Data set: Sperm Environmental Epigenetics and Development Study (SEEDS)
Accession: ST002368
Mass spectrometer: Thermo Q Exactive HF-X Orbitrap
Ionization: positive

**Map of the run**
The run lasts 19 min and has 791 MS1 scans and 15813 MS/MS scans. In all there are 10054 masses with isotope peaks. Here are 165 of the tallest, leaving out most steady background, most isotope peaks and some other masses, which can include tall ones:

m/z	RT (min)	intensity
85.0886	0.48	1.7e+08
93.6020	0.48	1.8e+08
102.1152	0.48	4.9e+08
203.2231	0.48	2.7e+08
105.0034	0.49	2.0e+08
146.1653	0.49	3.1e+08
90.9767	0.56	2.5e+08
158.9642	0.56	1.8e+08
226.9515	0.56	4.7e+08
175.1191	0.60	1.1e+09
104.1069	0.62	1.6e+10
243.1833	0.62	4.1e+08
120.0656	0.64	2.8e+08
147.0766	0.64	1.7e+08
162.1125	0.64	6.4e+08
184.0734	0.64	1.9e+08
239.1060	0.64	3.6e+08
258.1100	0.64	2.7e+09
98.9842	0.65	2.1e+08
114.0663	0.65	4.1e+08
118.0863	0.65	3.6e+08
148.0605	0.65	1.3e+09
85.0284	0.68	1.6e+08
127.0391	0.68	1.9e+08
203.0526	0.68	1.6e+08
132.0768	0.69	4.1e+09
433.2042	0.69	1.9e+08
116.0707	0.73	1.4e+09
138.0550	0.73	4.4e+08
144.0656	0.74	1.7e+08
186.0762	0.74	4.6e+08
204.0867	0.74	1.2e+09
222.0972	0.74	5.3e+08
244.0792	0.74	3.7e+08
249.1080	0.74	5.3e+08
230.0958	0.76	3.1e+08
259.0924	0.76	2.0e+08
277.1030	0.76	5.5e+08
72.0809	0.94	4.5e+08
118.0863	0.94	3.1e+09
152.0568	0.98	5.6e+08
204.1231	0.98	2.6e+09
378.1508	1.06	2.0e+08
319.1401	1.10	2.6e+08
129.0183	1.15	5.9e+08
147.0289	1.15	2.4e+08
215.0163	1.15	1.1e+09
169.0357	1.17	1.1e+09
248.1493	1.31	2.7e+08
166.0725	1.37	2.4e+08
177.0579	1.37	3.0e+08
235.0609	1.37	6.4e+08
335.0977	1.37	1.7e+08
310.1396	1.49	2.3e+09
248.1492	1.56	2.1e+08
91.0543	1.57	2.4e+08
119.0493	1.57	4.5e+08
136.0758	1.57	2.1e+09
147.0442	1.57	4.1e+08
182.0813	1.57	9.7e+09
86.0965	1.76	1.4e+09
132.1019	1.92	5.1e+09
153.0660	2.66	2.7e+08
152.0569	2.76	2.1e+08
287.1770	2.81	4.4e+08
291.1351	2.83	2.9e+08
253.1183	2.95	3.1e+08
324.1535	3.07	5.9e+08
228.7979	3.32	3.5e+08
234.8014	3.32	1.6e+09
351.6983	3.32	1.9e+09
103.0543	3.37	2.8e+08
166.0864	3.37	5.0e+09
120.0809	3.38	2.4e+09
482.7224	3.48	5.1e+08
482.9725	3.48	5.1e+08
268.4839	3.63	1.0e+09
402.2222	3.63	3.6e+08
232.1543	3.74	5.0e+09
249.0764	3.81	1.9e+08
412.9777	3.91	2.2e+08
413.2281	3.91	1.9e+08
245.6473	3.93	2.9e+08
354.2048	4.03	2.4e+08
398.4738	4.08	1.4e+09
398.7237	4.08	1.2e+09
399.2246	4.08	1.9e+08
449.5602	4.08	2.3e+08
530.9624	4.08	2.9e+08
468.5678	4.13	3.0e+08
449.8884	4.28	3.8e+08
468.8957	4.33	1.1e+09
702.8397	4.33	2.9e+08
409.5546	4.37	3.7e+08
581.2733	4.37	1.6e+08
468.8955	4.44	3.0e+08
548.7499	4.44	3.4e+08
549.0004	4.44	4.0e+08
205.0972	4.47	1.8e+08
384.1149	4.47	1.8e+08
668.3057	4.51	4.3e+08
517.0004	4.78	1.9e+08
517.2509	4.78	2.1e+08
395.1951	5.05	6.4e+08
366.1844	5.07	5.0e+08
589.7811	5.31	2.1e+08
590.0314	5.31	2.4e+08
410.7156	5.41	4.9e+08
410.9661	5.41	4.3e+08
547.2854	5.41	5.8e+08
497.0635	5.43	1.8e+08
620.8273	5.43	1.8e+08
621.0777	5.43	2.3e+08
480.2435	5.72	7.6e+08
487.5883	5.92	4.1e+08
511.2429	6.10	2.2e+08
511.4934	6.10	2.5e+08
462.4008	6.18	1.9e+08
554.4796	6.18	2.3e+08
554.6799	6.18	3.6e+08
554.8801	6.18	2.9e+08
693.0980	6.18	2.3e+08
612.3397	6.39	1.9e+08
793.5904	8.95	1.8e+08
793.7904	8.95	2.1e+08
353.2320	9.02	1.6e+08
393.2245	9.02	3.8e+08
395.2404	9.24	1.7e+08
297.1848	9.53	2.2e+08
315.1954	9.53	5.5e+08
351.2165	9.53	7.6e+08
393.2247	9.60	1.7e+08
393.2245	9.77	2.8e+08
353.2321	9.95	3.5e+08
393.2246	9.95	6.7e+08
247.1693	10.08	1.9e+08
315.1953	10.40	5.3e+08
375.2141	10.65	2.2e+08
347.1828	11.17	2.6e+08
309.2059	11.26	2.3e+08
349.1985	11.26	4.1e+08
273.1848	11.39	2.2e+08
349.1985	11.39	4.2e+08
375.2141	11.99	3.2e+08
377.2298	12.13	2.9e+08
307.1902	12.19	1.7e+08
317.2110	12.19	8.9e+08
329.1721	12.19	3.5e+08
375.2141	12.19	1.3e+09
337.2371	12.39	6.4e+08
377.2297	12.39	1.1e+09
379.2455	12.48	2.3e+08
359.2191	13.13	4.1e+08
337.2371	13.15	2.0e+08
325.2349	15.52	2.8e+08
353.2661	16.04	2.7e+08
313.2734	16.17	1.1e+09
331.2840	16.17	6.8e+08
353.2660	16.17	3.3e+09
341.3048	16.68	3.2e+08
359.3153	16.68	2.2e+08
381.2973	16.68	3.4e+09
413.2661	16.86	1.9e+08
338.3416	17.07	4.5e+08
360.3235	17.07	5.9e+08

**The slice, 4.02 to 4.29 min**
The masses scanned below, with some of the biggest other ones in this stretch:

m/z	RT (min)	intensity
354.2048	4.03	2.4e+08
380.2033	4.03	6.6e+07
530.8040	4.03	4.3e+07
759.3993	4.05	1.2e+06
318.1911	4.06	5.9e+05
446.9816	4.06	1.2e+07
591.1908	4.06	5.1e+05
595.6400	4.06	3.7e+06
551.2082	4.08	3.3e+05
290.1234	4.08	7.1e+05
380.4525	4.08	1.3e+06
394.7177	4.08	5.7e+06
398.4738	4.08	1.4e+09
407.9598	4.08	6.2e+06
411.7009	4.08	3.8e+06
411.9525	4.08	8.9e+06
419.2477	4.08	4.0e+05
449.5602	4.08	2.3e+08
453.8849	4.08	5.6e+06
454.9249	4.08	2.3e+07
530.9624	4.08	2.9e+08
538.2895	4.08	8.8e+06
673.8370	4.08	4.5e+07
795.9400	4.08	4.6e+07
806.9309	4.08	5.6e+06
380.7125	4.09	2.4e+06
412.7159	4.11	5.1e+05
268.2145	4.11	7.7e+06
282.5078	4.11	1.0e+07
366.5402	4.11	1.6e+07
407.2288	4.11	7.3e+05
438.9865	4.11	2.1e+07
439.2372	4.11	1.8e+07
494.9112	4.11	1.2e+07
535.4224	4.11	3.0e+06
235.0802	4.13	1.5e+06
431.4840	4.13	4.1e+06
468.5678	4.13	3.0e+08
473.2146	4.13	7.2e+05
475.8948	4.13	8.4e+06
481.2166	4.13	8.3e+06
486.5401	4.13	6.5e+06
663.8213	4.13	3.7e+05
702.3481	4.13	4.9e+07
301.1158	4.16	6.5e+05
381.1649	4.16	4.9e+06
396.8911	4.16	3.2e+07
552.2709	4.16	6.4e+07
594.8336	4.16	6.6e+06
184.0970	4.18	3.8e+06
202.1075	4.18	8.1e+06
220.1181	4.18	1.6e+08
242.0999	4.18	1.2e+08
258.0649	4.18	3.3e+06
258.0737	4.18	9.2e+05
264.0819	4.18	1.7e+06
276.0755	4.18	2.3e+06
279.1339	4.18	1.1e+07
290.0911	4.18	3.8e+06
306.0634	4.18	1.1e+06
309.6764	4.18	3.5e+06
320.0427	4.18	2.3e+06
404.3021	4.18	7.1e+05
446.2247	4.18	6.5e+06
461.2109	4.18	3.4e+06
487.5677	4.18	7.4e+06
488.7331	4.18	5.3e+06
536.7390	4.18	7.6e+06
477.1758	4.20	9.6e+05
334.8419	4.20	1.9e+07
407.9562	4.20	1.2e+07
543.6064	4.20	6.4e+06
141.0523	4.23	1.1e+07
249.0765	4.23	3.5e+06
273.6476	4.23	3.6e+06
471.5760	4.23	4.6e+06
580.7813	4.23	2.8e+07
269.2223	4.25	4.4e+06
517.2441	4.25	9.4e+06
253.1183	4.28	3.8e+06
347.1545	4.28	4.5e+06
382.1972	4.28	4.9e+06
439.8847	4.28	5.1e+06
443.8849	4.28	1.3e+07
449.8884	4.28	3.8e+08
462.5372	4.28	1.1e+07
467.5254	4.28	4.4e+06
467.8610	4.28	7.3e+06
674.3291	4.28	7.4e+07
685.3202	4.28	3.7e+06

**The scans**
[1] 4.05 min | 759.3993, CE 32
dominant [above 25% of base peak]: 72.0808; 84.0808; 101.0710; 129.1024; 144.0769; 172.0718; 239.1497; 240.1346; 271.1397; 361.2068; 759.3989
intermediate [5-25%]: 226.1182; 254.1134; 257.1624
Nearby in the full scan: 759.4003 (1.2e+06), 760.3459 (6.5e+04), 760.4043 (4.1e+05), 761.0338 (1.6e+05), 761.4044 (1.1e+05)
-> Low-mass fragments fit 172.0718 C6H10N3O3+, 144.0769 C5H10N3O2+, 129.1024 C6H13N2O+, 101.0710 C4H9N2O+, 84.0808 C5H10N+, 72.0808 C4H10N+. Possible markers: 84.0808 (lysine or pipecolate immonium). Formula: undetermined. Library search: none.

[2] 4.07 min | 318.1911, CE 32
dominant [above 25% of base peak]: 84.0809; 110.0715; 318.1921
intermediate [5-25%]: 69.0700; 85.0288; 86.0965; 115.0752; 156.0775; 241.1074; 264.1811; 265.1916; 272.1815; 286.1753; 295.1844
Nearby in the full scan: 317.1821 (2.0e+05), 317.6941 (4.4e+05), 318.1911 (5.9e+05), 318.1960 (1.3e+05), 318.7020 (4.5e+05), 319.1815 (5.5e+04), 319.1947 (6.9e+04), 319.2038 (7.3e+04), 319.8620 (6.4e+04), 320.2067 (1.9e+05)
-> Tentatively the lipid CAR 8:1;O2 (C15H27NO6, [M+H]+). The spectrum may be mixed.
Fragment ions:
  69.0700: C5H9+
  84.0809: C5H10N+
  85.0288: C4H5O2+
  86.0965: C5H12N+
  115.0752: C6H11O2+
  241.1074: C12H17O5+
  264.1811: C12H26NO5+
  318.1921: C15H28NO6+ (precursor)

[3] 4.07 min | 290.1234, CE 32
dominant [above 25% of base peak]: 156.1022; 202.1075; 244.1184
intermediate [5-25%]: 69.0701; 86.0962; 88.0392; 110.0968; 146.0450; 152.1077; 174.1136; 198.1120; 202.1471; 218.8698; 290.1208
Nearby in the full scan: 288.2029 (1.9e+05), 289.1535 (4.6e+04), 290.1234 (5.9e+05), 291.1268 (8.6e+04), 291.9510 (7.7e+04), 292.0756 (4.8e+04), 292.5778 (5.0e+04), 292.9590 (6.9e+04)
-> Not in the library, but it fragments like a known compound (CC(=O)OCC(NC(CC(C)C)C(=O)O)C(=O)O) offset by +27.9949 = +CO. Likely C12H19NO7, observed as [M+H]+. The formula is firmer than the structure.
Fragment ions:
  69.0701: C5H9+
  86.0962: C5H12N+
  88.0392: C3H6NO2+
  110.0968: C7H12N+
  146.0450: C5H8NO4+
  156.1022: C8H14NO2+
  174.1136: C8H16NO3+
  198.1120: C10H16NO3+
  202.1075: C9H16NO4+
  244.1184: C11H18NO5+
  290.1208: C12H20NO7+ (precursor)

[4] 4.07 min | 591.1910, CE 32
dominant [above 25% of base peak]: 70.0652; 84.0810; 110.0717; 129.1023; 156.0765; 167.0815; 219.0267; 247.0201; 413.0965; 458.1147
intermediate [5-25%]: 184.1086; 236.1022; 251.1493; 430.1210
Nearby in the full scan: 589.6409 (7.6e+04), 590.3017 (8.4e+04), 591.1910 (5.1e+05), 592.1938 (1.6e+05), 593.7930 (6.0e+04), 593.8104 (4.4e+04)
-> Low-mass fragments fit 167.0815 C8H11N2O2+, 156.0765 C6H10N3O2+, 129.1023 C6H13N2O+, 110.0717 C5H8N3+, 84.0810 C5H10N+, 70.0652 C4H8N+. Possible markers: 110.0717 (histidine immonium), 84.0810 (lysine or pipecolate immonium), 70.0652 (proline immonium). Formula: undetermined. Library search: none.

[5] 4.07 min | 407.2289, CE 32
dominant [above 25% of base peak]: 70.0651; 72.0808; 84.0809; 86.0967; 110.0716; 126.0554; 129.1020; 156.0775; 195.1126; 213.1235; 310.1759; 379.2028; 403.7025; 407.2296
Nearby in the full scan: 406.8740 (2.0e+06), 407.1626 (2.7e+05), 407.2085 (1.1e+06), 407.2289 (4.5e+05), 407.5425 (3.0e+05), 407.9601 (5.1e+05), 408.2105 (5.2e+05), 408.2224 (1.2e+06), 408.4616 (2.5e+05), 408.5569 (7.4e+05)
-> Ion C20H31N4O5+, likely [M+H]+ of C20H30N4O5; structure open.
Fragment ions:
  70.0651: C4H8N+
  72.0808: C4H10N+
  84.0809: C5H10N+
  86.0967: C5H12N+
  110.0716: C5H8N3+
  126.0554: C6H8NO2+
  129.1020: C6H13N2O+
  156.0775: C6H10N3O2+
  195.1126: C10H15N2O2+
  213.1235: C10H17N2O3+
  310.1759: C15H24N3O4+
  407.2296: C20H31N4O5+ (precursor)
Ranked candidates for C20H30N4O5 [M+H]+:
  O=C(O)C1CCCN1C(=O)C1CCCN1C(=O)C1CCCN1C(=O)C1CCCN1 (in silico): 0.18
  O=C(OC(=O)C1CCCN1C(=O)C1CCCN1)C1CCCN1C(=O)C1CCCN1: 0.05
  something else: 0.77

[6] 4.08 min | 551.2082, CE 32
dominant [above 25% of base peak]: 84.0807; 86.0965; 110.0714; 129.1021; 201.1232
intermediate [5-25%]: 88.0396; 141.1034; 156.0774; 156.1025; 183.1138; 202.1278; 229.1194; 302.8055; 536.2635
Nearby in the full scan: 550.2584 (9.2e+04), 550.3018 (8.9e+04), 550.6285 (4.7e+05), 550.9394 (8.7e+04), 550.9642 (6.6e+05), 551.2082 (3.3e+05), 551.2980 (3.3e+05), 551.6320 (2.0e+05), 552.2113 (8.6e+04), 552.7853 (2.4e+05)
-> Ion C21H32N6NaO10+, likely [M+Na]+ of C21H32N6O10; structure open. This ion alone may not settle the call. The spectrum may be mixed.
Fragment ions:
  84.0807: C5H10N+
  86.0965: C5H12N+
  88.0396: C3H6NO2+
  110.0714: C5H8N3+
  129.1021: C6H13N2O+
  156.0774: C6H10N3O2+
  156.1025: C8H14NO2+
  201.1232: C9H17N2O3+

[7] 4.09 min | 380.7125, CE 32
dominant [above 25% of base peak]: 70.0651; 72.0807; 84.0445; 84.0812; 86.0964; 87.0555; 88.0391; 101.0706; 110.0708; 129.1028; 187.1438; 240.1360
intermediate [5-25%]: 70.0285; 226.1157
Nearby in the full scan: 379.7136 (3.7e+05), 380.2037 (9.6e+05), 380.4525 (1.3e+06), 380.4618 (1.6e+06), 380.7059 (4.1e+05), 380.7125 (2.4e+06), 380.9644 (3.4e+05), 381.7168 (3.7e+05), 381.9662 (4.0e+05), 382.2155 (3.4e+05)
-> Low-mass fragments fit 129.1028 C6H13N2O+, 110.0708 C5H8N3+, 101.0706 C4H9N2O+, 88.0391 C3H6NO2+, 87.0555 C3H7N2O+, 86.0964 C5H12N+, 84.0812 C5H10N+, 84.0445 C4H6NO+, 72.0807 C4H10N+, 70.0651 C4H8N+, 70.0285 C3H4NO+. Possible markers: 110.0708 (histidine immonium), 86.0964 (leucine or isoleucine immonium), 84.0812 (lysine or pipecolate immonium). Formula: undetermined. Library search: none. The spectrum may be mixed.

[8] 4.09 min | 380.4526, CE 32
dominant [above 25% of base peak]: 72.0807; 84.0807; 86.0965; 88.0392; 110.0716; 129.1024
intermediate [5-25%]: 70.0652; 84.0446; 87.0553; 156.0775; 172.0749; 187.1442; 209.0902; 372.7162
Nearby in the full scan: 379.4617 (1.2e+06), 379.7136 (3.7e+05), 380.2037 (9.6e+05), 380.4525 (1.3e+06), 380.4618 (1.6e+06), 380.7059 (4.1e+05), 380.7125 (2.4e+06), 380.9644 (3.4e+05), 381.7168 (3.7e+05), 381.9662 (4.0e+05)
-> Low-mass fragments fit 129.1024 C6H13N2O+, 110.0716 C5H8N3+, 88.0392 C3H6NO2+, 87.0553 C3H7N2O+, 86.0965 C5H12N+, 84.0807 C5H10N+, 84.0446 C4H6NO+, 72.0807 C4H10N+, 70.0652 C4H8N+. Possible markers: 110.0716 (histidine immonium), 86.0965 (leucine or isoleucine immonium), 84.0807 (lysine or pipecolate immonium). Formula: undetermined. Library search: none. The spectrum may be mixed.

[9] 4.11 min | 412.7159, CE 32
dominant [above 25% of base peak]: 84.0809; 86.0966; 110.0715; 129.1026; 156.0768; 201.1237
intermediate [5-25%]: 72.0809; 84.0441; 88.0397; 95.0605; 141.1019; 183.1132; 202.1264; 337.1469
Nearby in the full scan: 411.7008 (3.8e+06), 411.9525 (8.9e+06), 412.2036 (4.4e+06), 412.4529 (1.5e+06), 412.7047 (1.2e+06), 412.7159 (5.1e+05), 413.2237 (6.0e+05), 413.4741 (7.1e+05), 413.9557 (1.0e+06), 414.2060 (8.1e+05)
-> Low-mass fragments fit 156.0768 C6H10N3O2+, 129.1026 C6H13N2O+, 110.0715 C5H8N3+, 95.0605 C5H7N2+, 88.0397 C3H6NO2+, 86.0966 C5H12N+, 84.0809 C5H10N+, 84.0441 C4H6NO+, 72.0809 C4H10N+. Possible markers: 110.0715 (histidine immonium), 86.0966 (leucine or isoleucine immonium), 84.0809 (lysine or pipecolate immonium). Formula: undetermined. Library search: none. The spectrum may be mixed.

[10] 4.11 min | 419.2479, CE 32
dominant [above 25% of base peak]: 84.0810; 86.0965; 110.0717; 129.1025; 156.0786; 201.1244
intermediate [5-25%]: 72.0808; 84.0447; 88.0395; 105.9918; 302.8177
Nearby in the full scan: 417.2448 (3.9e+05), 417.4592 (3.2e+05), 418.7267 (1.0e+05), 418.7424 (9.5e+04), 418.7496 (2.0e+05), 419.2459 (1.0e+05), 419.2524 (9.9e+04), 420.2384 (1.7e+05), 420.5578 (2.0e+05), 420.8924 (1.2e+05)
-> Low-mass fragments fit 129.1025 C6H13N2O+, 110.0717 C5H8N3+, 88.0395 C3H6NO2+, 86.0965 C5H12N+, 84.0810 C5H10N+, 84.0447 C4H6NO+, 72.0808 C4H10N+. Possible markers: 110.0717 (histidine immonium), 86.0965 (leucine or isoleucine immonium), 84.0810 (lysine or pipecolate immonium). Ranked ion formulas (unconfirmed): C22H35N4O2S+, score 0.12. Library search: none. The spectrum may be mixed.

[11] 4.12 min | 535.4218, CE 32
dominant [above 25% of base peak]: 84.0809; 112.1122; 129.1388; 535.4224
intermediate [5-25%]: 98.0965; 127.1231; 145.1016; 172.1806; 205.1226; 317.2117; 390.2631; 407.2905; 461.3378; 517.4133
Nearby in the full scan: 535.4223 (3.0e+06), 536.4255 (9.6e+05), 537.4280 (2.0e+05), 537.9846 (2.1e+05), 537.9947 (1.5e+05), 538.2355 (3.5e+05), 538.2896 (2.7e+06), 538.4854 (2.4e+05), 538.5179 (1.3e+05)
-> Ion formula probably C30H55N4O4+.
Fragment ions:
  84.0809: C5H10N+
  98.0965: C6H12N+
  112.1122: C7H14N+
  127.1231: C7H15N2+
  129.1388: C7H17N2+
  145.1016: C11H13+
  172.1806: C9H22N3+
  205.1226: C13H17O2+
  317.2117: C20H29O3+
  407.2905: C23H39N2O4+
  461.3378: C27H45N2O4+
  517.4133: C30H53N4O3+
  535.4224: C30H55N4O4+ (precursor)

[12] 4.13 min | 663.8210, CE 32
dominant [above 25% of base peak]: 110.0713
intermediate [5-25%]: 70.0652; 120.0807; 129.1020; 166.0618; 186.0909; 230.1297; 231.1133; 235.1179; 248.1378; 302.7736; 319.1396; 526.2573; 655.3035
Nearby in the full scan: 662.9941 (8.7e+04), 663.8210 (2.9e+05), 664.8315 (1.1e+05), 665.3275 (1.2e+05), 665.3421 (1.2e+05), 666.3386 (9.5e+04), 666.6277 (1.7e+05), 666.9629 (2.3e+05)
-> Low-mass fragments fit 129.1020 C6H13N2O+, 120.0807 C8H10N+, 110.0713 C5H8N3+, 70.0652 C4H8N+. Possible markers: 120.0807 (phenylalanine immonium), 110.0713 (histidine immonium), 70.0652 (proline immonium). Formula: undetermined. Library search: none.

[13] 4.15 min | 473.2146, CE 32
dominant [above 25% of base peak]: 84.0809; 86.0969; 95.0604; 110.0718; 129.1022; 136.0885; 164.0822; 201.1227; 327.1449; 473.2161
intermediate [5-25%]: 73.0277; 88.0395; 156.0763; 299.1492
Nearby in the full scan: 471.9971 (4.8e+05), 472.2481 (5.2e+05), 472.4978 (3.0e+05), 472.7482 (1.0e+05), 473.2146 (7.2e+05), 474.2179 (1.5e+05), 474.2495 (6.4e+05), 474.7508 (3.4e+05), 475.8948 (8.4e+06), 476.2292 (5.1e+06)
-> Low-mass fragments fit 129.1022 C6H13N2O+, 110.0718 C5H8N3+, 95.0604 C5H7N2+, 88.0395 C3H6NO2+, 86.0969 C5H12N+, 84.0809 C5H10N+. Possible markers: 110.0718 (histidine immonium), 86.0969 (leucine or isoleucine immonium), 84.0809 (lysine or pipecolate immonium). Ranked ion formulas (unconfirmed): C22H29N6O6+, score 0.12. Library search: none.

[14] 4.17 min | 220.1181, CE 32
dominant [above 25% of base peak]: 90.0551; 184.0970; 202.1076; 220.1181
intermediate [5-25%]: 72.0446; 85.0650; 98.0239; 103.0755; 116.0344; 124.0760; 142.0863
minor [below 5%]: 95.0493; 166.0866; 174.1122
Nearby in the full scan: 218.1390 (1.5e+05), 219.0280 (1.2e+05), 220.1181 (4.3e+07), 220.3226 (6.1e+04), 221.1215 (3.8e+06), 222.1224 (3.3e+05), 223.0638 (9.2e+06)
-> pantothenic acid, C9H17NO5, [M+H]+, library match (level 2). SMILES CC(C)(CO)C(O)C(=O)NCCC(=O)O.
Fragment ions:
  72.0446: C3H6NO+
  85.0650: C5H9O+
  90.0551: C3H8NO2+
  95.0493: C6H7O+
  98.0239: C4H4NO2+
  103.0755: C5H11O2+ (*C(O)C(C)(C)CO)
  116.0344: C4H6NO3+ (*C(=O)NCCC(=O)O)
  124.0760: C7H10NO+
  142.0863: C7H12NO2+
  166.0866: C9H12NO2+
  174.1122: C8H16NO3+
  184.0970: C9H14NO3+
  202.1076: C9H16NO4+
  220.1181: C9H18NO5+ (precursor)

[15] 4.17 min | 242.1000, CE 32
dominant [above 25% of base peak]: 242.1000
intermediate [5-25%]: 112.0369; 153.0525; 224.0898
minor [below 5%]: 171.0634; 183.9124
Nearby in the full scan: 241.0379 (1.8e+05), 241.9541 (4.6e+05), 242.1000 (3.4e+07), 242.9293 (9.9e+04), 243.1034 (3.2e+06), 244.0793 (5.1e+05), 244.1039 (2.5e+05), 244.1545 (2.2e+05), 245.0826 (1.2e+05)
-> Appears at about the same time as scan 14, and together they fit one molecule, C9H17NO5, as [M+H]+ there and [M+Na]+ here. The ion is then C9H17NNaO5+.
Fragment ions:
  112.0369: C3H7NNaO2+
  153.0525: C6H10NaO3+
  171.0634: C6H12NaO4+
  224.0898: C9H15NNaO4+
  242.1000: C9H17NNaO5+ (precursor)

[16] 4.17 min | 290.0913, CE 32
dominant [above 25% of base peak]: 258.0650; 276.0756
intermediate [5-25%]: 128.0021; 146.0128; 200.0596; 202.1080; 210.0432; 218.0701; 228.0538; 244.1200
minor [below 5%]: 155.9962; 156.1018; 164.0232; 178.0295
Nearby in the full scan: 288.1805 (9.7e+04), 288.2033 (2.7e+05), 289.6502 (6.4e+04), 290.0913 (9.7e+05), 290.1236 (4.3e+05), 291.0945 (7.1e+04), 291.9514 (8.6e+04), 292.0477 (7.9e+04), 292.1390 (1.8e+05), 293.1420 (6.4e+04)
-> Likely metal adduct ion.

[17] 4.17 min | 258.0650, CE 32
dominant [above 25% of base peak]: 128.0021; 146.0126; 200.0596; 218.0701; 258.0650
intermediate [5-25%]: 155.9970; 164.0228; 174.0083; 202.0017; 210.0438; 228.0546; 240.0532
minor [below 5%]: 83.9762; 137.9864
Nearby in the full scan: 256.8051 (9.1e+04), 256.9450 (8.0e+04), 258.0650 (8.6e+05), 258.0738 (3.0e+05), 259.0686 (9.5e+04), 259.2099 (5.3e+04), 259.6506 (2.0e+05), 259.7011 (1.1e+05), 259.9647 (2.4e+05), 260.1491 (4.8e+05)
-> Reads as calcium adduct ion (CaC9H16NO5+).

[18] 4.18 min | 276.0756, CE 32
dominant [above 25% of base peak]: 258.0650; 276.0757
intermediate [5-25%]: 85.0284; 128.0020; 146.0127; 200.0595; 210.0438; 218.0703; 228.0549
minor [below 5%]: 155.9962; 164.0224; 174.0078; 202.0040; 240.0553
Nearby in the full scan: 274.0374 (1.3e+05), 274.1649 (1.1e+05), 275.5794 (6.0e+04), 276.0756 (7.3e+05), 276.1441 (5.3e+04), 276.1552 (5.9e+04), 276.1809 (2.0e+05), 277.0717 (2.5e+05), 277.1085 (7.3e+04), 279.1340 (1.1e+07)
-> Likely metal adduct ion.

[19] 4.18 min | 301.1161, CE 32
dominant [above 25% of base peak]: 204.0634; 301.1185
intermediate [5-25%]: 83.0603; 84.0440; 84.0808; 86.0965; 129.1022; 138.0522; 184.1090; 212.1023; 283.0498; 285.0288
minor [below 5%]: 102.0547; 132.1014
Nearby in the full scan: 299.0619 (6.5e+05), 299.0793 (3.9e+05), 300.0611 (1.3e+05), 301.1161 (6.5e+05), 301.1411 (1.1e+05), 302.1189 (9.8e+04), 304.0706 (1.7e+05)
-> Low-mass fragments fit 129.1022 C6H13N2O+, 102.0547 C4H8NO2+, 86.0965 C5H12N+, 84.0808 C5H10N+, 84.0440 C4H6NO+, 83.0603 C4H7N2+. Possible markers: 86.0965 (leucine or isoleucine immonium), 84.0808 (lysine or pipecolate immonium), 84.0440 (glutamate or glutamine fragment). Ranked ion formulas (unconfirmed): C14H18N2NaO4+, score 0.24. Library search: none.

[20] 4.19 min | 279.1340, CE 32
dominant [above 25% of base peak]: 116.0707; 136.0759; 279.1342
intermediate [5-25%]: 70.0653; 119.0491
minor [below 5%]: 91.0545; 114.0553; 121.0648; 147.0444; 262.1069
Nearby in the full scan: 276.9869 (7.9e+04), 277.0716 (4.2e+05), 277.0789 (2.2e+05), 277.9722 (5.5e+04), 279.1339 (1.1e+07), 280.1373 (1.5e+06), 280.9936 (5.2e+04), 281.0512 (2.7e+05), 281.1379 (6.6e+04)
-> C14H18N2O4, seen as [M+H]+. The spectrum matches tyrosyl-proline, NC(Cc1ccc(O)cc1)C(=O)N1CCCC1C(=O)O (MSI level 2).
Fragment ions:
  70.0653: C4H8N+ pyrrolinium (proline/pyrrolidine immonium)
  91.0545: C7H7+ benzyl/tropylium
  114.0553: C5H8NO2+ (*N1CCCC1C(=O)O)
  116.0707: C5H10NO2+ (*N1CCCC1C(=O)O)
  119.0491: C8H7O+
  121.0648: C8H9O+
  136.0759: C8H10NO+ tyrosine immonium
  147.0444: C9H7O2+
  262.1069: C14H16NO4+
  279.1342: C14H19N2O4+ (precursor)

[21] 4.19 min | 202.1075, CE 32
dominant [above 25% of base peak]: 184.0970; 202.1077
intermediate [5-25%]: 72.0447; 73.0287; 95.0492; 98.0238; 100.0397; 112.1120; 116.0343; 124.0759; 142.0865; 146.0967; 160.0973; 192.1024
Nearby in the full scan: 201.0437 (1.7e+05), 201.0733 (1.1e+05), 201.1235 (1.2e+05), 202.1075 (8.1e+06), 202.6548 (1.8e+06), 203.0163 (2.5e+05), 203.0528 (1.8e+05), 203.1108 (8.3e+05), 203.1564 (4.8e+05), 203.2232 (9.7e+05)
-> Elutes with scan 14, and the two masses fit one molecule, C9H17NO5, as [M+H]+ there and [M+H-H2O]+ here. That would make the ion C9H16NO4+.
Fragment ions:
  72.0447: C3H6NO+
  73.0287: C3H5O2+
  95.0492: C6H7O+
  98.0238: C4H4NO2+
  100.0397: C4H6NO2+
  112.1120: C7H14N+
  116.0343: C4H6NO3+
  124.0759: C7H10NO+
  142.0865: C7H12NO2+
  160.0973: C7H14NO3+
  184.0970: C9H14NO3+
  202.1077: C9H16NO4+ (precursor)

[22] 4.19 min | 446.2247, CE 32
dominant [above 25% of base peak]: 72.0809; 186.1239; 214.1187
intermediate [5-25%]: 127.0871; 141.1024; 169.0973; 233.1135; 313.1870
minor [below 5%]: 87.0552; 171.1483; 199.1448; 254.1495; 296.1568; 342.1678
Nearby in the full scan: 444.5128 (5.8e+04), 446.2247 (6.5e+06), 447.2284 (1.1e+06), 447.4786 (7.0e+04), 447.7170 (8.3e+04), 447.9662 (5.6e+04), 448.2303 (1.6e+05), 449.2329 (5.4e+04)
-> Ion C18H32N5O8+, likely [M+H]+ of C18H31N5O8; structure open.
Fragment ions:
  72.0809: C4H10N+
  127.0871: C6H11N2O+
  141.1024: C7H13N2O+
  169.0973: C8H13N2O2+
  186.1239: C8H16N3O2+
  214.1187: C9H16N3O3+
  233.1135: C9H17N2O5+
Ranked candidates for C18H31N5O8 [M+H]+:
  CC(C)C(NC(=O)C(N)CC(N)=O)C(=O)NC(C(=O)NC(CC(=O)O)C(=O)O)C(C)C (in silico): 0.16
  something else: 0.84

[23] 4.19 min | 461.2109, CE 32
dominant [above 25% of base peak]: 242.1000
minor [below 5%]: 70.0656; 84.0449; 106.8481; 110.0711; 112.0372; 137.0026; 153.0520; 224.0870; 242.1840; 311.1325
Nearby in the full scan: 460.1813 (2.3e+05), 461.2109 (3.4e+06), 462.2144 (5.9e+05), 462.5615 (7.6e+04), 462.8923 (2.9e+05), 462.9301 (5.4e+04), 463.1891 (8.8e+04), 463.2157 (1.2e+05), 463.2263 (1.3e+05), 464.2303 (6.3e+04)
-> Appears at about the same time as scan 14, and together they fit one molecule, C9H17NO5, as [M+H]+ there and [2M+Na]+ here. Likely pantothenic acid, CC(C)(CO)C(O)C(=O)NCCC(=O)O (C9H17NO5, [2M+Na]+). This ion alone may not settle the call.
Fragment ions:
  242.1000: C9H17NNaO5+

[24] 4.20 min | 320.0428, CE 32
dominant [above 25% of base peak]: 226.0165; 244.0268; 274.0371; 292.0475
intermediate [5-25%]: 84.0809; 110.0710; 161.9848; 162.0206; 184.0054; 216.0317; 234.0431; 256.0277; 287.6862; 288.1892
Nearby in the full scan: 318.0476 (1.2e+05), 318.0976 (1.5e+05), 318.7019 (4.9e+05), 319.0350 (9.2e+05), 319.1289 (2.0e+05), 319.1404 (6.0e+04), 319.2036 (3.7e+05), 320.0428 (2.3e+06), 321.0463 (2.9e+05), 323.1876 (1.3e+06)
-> Reads as iron adduct ion (FeC11H17N2O4Na+). A better scan would help confirm this.

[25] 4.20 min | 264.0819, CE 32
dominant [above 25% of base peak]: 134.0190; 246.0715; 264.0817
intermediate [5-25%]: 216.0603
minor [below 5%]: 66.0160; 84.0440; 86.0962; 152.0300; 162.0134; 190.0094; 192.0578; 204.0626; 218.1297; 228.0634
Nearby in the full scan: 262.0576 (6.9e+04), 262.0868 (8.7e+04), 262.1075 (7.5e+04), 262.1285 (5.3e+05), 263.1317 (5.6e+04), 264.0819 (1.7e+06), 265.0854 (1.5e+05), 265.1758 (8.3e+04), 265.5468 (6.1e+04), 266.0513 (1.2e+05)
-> Comes out with scan 14, and together they fit one molecule, C9H17NO5, as [M+H]+ there and [M+2Na-H]+ here. From this scan alone: Neutral losses: H2O to 246.0715. Low-mass fragments fit 84.0440 C4H6NO+. Formula: undetermined. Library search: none.

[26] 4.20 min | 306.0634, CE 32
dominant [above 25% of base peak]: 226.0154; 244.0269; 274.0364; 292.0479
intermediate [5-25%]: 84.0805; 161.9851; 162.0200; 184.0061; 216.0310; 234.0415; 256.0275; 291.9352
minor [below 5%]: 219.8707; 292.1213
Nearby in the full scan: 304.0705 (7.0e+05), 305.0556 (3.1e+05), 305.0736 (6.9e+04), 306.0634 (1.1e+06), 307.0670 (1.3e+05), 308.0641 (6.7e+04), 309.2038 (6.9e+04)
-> Neutral losses: CH4O to 274.0364. Low-mass fragments fit 84.0805 C5H10N+. Formula: undetermined. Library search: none.

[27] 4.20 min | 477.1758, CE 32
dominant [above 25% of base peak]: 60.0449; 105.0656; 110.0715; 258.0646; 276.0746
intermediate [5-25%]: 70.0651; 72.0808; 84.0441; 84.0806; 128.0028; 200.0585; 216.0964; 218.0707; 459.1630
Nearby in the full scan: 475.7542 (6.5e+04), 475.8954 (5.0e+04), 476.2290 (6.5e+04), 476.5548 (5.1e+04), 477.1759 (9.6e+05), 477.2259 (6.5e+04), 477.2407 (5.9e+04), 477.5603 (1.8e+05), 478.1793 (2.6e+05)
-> Low-mass fragments fit 110.0715 C5H8N3+, 105.0656 C3H9N2O2+, 84.0806 C5H10N+, 84.0441 C4H6NO+, 72.0808 C4H10N+, 70.0651 C4H8N+, 60.0449 C2H6NO+. Possible markers: 110.0715 (histidine immonium), 84.0806 (lysine or pipecolate immonium), 84.0441 (glutamate or glutamine fragment). Ranked ion formulas (unconfirmed): C23H24F3N4O4+, score 0.11. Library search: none.

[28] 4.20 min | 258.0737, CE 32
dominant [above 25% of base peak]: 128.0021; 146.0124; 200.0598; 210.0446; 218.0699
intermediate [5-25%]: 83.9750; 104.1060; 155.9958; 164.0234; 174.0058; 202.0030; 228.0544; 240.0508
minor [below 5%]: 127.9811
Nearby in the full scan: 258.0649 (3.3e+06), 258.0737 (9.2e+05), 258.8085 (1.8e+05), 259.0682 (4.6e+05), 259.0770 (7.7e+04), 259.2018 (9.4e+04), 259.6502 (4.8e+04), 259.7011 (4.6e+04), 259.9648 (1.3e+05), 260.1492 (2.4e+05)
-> Comes out with scan 14, and the two masses fit one molecule, C9H17NO5, as [M+H]+ there and [M+K]+ here. Going by this scan only: The ion is C12H13NNaO4+. This ion alone may not settle the call. Much of the strong signal is not assigned to this ion. The spectrum may be mixed.

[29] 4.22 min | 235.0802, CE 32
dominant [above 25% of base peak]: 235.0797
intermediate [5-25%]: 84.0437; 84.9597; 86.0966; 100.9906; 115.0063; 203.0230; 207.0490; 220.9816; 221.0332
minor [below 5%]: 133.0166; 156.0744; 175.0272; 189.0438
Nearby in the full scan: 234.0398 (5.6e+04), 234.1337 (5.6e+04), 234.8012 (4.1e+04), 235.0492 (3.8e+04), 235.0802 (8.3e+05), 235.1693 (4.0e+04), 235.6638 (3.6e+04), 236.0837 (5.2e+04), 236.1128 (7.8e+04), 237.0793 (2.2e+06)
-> The ion is C8H12N4NaO3+. This ion alone may not settle the call.

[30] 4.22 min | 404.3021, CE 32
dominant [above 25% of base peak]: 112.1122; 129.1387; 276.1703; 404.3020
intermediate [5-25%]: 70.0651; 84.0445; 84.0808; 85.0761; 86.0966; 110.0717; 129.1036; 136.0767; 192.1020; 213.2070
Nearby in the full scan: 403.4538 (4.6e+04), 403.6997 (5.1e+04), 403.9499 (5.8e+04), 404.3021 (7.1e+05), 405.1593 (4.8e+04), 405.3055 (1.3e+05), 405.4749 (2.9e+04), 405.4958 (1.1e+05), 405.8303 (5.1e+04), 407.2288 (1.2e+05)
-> Low-mass fragments fit 129.1387 C7H17N2+, 112.1122 C7H14N+, 110.0717 C5H8N3+, 86.0966 C5H12N+, 85.0761 C4H9N2+, 84.0808 C5H10N+, 84.0445 C4H6NO+, 70.0651 C4H8N+. Possible markers: 110.0717 (histidine immonium), 86.0966 (leucine or isoleucine immonium), 84.0808 (lysine or pipecolate immonium). Ranked ion formulas (unconfirmed): C22H38N5O2+, score 0.22. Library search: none.

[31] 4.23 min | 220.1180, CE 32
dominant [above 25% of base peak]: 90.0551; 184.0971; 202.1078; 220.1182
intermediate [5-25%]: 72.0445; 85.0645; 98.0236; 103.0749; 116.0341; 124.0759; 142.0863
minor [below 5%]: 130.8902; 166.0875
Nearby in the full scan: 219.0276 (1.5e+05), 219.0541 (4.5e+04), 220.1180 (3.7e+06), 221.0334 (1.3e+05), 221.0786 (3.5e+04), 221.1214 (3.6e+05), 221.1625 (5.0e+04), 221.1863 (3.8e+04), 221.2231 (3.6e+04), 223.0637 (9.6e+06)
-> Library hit: pantothenic acid; C9H17NO5; [M+H]+; CC(C)(CO)C(O)C(=O)NCCC(=O)O. Stereochemistry is not determined.
Fragment ions:
  72.0445: C3H6NO+
  85.0645: C5H9O+
  90.0551: C3H8NO2+
  98.0236: C4H4NO2+
  103.0749: C5H11O2+ (*C(O)C(C)(C)CO)
  116.0341: C4H6NO3+ (*C(=O)NCCC(=O)O)
  124.0759: C7H10NO+
  142.0863: C7H12NO2+
  184.0971: C9H14NO3+
  202.1078: C9H16NO4+
  220.1182: C9H18NO5+ (precursor)

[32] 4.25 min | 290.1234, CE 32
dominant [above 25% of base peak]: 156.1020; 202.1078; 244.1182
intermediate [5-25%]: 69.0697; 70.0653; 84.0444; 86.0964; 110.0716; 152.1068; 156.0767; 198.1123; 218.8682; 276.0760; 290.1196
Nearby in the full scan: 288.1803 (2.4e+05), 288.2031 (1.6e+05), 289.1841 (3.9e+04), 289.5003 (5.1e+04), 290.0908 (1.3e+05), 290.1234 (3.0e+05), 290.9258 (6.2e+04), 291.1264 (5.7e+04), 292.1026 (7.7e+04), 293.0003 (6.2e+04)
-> The ion is C12H20NO7+.
Fragment ions:
  69.0697: C5H9+
  70.0653: C4H8N+
  84.0444: C4H6NO+
  86.0964: C5H12N+
  152.1068: C9H14NO+
  156.1020: C8H14NO2+
  198.1123: C10H16NO3+
  202.1078: C9H16NO4+
  244.1182: C11H18NO5+

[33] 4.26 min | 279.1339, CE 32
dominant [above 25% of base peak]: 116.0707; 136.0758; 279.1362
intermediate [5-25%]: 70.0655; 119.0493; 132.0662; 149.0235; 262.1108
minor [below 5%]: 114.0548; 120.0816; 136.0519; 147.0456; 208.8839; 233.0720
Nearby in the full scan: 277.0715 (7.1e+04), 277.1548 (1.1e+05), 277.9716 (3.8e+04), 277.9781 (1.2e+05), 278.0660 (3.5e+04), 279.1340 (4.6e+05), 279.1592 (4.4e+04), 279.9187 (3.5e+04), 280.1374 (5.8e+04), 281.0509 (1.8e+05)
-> tyrosyl-proline, C14H18N2O4, [M+H]+, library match (level 2). SMILES NC(Cc1ccc(O)cc1)C(=O)N1CCCC1C(=O)O Stereochemistry is not determined.
Fragment ions:
  70.0655: C4H8N+ pyrrolinium (proline/pyrrolidine immonium)
  114.0548: C5H8NO2+ (*N1CCCC1C(=O)O)
  116.0707: C5H10NO2+ (*N1CCCC1C(=O)O)
  119.0493: C8H7O+
  136.0758: C8H10NO+ tyrosine immonium
  149.0235: C8H5O3+
  279.1362: C14H19N2O4+ (precursor)

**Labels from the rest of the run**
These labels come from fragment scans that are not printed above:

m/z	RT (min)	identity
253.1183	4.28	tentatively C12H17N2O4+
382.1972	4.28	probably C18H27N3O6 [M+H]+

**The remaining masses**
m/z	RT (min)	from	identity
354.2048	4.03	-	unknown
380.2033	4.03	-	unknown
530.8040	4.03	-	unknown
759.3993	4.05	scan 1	unknown
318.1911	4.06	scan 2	tentatively CAR 8:1;O2, C15H27NO6 [M+H]+ (the spectrum may be mixed)
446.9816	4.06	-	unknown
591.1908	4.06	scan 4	unknown
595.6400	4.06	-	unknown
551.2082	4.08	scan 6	probably C21H32N6O10 [M+Na]+ (the spectrum may be mixed)
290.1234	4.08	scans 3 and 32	probably C12H19NO7 [M+H]+
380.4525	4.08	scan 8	unknown
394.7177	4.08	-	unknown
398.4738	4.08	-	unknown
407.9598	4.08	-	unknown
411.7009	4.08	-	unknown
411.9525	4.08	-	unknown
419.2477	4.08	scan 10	unknown
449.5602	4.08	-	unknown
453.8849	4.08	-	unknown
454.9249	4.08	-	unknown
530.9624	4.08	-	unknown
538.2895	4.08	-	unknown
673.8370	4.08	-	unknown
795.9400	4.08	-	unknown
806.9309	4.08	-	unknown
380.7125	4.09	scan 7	unknown
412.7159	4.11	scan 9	unknown
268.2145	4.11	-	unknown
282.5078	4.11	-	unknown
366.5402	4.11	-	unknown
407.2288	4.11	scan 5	probably C20H30N4O5 [M+H]+
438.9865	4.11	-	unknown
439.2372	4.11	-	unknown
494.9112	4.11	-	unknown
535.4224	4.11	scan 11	tentatively C30H55N4O4+
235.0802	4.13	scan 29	probably C8H12N4NaO3+
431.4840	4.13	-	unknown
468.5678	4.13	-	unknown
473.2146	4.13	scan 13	unknown
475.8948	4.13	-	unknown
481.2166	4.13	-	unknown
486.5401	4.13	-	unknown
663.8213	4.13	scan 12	unknown
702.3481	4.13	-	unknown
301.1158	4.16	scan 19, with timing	probably [M+Na]+ of the molecule that gives 279.1339 (putatively tyrosyl-proline)
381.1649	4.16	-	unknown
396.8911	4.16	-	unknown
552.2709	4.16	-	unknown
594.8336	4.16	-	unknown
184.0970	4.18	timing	probably [M+H-2H2O]+ of the molecule that gives 220.1181 (putatively pantothenic acid)
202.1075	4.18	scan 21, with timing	probably [M+H-H2O]+ of the molecule that gives 220.1181 (putatively pantothenic acid)
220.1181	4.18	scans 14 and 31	putatively pantothenic acid, C9H17NO5 [M+H]+
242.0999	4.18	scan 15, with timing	probably [M+Na]+ of the molecule that gives 220.1181 (putatively pantothenic acid)
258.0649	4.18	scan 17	probably a calcium adduct ion
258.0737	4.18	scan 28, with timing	probably C12H13NNaO4+ (the spectrum may be mixed), though it may just be [M+K]+ of the molecule that gives 220.1181 (putatively pantothenic acid)
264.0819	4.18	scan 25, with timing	probably [M+2Na-H]+ of the molecule that gives 220.1181 (putatively pantothenic acid)
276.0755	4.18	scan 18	probably a metal adduct ion
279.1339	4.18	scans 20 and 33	putatively tyrosyl-proline, C14H18N2O4 [M+H]+
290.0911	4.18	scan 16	probably a metal adduct ion
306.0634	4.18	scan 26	unknown
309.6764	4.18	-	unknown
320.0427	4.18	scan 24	probably an iron adduct ion
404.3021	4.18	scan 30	unknown
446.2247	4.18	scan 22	probably C18H31N5O8 [M+H]+
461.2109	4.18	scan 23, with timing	probably [2M+Na]+ of the molecule that gives 220.1181 (putatively pantothenic acid)
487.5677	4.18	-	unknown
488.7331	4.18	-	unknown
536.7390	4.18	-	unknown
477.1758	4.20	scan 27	unknown
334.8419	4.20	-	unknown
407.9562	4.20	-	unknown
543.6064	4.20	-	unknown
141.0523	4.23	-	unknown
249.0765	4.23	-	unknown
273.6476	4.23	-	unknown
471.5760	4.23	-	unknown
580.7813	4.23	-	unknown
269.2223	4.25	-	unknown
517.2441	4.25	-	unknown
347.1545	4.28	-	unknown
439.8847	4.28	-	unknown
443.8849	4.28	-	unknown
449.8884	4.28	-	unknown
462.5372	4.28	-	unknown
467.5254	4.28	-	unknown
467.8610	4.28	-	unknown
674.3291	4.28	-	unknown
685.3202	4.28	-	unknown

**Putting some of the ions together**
- At 4.18 min, 6 masses probably come from one molecule, putatively pantothenic acid (C9H17NO5): 220.1181 [M+H]+, 242.0999 [M+Na]+, 202.1075 [M+H-H2O]+, 184.0970 [M+H-2H2O]+, 264.0819 [M+2Na-H]+ and 461.2109 [2M+Na]+.
- At 4.18 min, 2 masses probably come from one molecule, putatively tyrosyl-proline (C14H18N2O4): 279.1339 [M+H]+ and 301.1158 [M+Na]+.